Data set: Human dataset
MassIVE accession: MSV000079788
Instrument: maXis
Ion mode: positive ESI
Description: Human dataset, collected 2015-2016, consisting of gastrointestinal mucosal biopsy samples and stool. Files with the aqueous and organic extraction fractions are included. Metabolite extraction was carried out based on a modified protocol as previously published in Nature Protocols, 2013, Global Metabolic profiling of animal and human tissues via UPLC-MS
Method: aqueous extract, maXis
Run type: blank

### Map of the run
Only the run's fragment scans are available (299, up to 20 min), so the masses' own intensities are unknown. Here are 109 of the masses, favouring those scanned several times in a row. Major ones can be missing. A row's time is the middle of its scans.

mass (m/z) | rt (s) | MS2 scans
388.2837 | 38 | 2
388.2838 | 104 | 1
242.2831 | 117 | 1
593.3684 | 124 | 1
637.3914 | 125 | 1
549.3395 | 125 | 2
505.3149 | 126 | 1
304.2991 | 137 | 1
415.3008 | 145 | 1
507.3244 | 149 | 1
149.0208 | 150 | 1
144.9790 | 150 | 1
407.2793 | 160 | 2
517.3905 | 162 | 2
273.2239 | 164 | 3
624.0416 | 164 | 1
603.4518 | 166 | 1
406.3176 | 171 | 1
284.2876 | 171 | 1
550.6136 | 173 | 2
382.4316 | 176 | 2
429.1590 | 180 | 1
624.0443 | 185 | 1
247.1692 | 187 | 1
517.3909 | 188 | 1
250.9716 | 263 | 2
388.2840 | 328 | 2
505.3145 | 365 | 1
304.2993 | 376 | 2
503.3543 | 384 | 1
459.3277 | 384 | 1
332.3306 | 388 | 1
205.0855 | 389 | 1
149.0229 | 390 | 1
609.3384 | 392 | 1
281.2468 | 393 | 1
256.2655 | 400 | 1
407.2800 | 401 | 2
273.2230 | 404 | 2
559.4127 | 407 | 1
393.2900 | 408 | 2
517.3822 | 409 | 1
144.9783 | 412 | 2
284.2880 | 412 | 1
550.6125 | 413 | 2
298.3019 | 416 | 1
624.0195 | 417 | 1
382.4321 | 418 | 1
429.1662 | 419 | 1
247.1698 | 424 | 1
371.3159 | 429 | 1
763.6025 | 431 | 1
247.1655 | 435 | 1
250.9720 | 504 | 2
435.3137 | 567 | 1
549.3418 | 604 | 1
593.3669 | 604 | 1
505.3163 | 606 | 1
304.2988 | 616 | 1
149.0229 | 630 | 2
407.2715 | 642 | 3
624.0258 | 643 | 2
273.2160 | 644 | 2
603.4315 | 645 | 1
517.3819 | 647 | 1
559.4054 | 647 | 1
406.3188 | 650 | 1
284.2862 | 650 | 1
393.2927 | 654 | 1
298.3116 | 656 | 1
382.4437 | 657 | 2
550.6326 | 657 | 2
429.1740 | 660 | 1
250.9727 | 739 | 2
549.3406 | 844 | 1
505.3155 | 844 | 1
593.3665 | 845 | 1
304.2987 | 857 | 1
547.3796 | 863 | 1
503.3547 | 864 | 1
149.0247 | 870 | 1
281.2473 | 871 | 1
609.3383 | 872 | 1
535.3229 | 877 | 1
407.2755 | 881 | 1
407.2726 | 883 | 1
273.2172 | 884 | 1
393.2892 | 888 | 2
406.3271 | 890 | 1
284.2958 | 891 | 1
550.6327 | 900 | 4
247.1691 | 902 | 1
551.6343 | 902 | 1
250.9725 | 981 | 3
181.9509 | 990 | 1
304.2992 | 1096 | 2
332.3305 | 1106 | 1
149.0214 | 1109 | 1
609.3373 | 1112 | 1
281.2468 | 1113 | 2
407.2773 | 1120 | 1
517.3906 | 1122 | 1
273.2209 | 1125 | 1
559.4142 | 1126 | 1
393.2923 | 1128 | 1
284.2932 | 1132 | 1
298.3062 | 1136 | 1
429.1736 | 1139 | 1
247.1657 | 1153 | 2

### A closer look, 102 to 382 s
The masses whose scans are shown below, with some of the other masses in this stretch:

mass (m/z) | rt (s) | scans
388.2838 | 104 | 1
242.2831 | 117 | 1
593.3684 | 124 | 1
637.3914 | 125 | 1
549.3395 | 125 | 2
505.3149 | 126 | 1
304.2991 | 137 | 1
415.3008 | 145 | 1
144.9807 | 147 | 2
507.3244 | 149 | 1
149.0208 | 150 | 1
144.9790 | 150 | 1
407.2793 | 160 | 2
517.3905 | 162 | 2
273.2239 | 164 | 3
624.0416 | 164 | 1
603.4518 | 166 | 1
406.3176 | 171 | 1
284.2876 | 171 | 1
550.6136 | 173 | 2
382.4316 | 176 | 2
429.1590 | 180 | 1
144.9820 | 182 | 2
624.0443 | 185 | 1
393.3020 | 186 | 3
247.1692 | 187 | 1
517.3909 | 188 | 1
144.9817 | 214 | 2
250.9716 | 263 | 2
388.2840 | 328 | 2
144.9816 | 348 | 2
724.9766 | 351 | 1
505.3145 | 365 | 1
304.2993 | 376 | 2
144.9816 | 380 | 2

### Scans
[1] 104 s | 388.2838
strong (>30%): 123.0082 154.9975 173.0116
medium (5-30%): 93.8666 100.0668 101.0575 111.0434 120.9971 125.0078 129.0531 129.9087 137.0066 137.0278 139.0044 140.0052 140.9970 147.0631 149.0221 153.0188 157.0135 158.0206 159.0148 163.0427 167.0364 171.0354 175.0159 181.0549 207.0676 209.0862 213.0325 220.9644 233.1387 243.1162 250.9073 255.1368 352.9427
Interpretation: Best ion formula, uncertain: C24H38NO3+. Much of the strong signal is not assigned to this ion.

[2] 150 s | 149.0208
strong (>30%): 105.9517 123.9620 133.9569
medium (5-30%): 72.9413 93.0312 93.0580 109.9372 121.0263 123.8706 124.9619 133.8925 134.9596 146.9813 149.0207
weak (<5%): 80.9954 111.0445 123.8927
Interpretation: Likely inorganic or metal-containing ion. Estimated probability 0.80.

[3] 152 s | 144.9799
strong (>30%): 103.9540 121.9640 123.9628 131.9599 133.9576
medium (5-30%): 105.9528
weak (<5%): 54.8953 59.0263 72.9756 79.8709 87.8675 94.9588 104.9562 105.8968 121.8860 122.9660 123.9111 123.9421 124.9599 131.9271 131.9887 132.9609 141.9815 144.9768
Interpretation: Likely inorganic or metal-containing ion. Estimated probability 0.80.

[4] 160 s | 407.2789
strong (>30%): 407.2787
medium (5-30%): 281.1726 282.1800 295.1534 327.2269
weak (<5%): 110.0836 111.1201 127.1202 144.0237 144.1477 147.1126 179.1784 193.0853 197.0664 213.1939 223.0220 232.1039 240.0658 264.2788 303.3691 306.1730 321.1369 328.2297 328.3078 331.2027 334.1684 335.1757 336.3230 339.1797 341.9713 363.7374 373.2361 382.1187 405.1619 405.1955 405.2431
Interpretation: No confident formula. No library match.

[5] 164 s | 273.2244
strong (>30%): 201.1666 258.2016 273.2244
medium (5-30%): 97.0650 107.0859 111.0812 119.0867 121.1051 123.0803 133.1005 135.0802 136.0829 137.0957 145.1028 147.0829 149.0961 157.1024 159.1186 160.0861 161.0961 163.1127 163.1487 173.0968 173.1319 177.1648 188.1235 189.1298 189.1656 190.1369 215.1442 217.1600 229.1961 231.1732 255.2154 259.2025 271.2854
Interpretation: Precursor loses H2O to 255.2154. Candidate ion formulas, none certain: C16H33OS+, score 0.42. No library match.

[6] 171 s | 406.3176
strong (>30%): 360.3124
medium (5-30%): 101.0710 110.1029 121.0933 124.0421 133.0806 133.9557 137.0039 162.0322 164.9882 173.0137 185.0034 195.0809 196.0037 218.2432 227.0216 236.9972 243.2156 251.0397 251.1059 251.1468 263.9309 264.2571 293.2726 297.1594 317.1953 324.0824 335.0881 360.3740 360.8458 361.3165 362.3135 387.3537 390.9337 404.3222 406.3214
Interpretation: Precursor loses CH2O2 to 360.3124. Candidate ion formulas, none certain: C21H44NO6+, score 0.10. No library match.

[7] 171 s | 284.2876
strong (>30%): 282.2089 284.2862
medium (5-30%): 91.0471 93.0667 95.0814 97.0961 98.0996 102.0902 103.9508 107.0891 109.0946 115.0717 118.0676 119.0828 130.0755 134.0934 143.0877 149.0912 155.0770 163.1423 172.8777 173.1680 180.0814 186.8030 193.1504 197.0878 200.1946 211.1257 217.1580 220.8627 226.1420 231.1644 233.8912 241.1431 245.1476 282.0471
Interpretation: No confident formula. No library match.

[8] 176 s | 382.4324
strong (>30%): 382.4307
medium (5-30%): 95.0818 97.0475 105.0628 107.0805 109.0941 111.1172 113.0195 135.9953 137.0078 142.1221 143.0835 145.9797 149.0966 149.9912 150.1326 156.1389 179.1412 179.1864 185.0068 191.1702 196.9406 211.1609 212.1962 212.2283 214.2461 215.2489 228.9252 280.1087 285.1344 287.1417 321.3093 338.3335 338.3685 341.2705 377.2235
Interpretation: No confident formula. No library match.

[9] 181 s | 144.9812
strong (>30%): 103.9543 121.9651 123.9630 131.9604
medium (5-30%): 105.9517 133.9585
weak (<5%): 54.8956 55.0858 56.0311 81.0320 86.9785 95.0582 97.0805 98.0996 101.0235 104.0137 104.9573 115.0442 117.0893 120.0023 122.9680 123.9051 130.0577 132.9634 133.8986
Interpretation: Likely inorganic or metal-containing ion. Estimated probability 0.80.

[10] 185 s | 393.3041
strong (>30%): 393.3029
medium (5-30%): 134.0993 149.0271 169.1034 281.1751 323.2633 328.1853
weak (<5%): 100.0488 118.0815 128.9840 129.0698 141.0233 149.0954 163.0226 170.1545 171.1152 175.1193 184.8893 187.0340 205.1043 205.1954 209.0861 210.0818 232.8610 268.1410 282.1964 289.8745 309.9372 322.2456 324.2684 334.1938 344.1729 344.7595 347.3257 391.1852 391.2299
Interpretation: No confident formula. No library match.

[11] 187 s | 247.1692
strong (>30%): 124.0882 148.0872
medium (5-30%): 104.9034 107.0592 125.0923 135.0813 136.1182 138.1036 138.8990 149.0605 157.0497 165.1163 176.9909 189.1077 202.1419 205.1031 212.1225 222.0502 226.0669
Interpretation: Best ion formula, uncertain: C16H23O2+. Estimated probability 0.54.
Annotated peaks:
- 135.0813 = C9H11O+
- 149.0605 = C9H9O2+

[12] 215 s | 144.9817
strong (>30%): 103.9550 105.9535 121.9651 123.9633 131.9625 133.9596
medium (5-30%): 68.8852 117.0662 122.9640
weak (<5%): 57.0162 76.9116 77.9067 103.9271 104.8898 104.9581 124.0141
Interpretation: Likely inorganic or metal-containing ion. Estimated probability 0.80.

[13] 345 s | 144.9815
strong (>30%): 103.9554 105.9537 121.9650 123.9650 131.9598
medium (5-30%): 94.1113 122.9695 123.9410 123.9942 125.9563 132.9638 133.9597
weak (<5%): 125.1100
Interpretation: Likely inorganic or metal-containing ion. Estimated probability 0.80.

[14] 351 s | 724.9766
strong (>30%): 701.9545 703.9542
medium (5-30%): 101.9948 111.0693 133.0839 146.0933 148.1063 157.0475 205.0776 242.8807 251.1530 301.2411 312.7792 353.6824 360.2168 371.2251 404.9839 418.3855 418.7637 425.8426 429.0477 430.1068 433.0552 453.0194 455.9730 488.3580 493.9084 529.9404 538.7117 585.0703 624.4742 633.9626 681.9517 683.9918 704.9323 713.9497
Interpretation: No confident formula. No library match.

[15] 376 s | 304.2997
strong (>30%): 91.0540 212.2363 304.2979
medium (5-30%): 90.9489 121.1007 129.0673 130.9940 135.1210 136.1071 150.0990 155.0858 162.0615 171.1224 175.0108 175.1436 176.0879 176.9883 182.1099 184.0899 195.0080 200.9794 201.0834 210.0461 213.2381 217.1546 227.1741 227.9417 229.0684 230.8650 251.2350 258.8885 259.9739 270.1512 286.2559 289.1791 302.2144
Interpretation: Ion formula C21H38N+; adduct and structure open. Estimated probability 1.00.
Annotated peaks:
- 91.0540 = C7H7+
- 121.1007 = C9H13+
- 212.2363 = C14H30N+
- 304.2979 = C21H38N+ (precursor)

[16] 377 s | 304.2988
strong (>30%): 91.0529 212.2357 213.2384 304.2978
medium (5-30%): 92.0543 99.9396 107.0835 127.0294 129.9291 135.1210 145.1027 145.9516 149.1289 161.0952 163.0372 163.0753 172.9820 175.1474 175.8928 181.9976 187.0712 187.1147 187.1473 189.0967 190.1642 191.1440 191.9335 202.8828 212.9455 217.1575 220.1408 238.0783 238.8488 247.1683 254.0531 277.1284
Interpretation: Ion formula C21H38N+; adduct and structure open.

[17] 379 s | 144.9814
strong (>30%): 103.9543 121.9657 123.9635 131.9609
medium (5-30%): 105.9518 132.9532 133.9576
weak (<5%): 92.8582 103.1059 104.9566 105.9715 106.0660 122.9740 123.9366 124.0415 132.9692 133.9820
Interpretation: Likely inorganic or metal-containing ion. Estimated probability 0.80.

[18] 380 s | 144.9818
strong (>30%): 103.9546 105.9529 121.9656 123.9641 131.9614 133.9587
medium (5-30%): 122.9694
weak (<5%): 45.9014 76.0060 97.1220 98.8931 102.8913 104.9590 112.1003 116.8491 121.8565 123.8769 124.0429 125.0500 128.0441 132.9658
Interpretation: Likely inorganic or metal-containing ion. Estimated probability 0.80.

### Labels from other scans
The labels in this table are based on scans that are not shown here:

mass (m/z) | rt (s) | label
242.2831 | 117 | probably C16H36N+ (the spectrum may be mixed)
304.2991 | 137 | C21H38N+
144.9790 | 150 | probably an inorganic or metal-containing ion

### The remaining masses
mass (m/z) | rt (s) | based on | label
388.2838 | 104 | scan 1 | tentatively C24H38NO3+ (the spectrum may be mixed)
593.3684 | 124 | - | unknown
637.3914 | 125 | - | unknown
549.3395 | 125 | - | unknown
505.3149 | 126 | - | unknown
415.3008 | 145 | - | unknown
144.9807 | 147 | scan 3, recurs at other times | probably an inorganic or metal-containing ion (perhaps background, or a peak's tail)
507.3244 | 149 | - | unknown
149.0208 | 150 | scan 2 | probably an inorganic or metal-containing ion
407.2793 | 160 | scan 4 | unknown
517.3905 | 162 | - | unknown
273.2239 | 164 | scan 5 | unknown
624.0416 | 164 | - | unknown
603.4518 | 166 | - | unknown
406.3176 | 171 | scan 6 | unknown
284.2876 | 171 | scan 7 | unknown
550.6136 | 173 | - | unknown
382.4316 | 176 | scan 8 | unknown
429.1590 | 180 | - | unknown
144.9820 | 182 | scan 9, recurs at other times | probably an inorganic or metal-containing ion (perhaps background, or a peak's tail)
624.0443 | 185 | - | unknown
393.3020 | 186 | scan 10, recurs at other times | unknown (perhaps background, or a peak's tail)
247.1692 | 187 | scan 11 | tentatively C16H23O2+
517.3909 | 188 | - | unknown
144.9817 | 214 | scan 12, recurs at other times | probably an inorganic or metal-containing ion (perhaps background, or a peak's tail)
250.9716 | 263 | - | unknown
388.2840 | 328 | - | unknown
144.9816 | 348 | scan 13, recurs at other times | probably an inorganic or metal-containing ion (perhaps background, or a peak's tail)
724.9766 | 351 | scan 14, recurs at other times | unknown (perhaps background, or a peak's tail)
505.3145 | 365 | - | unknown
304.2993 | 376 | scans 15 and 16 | C21H38N+
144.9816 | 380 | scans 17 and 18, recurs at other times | probably an inorganic or metal-containing ion (perhaps background, or a peak's tail)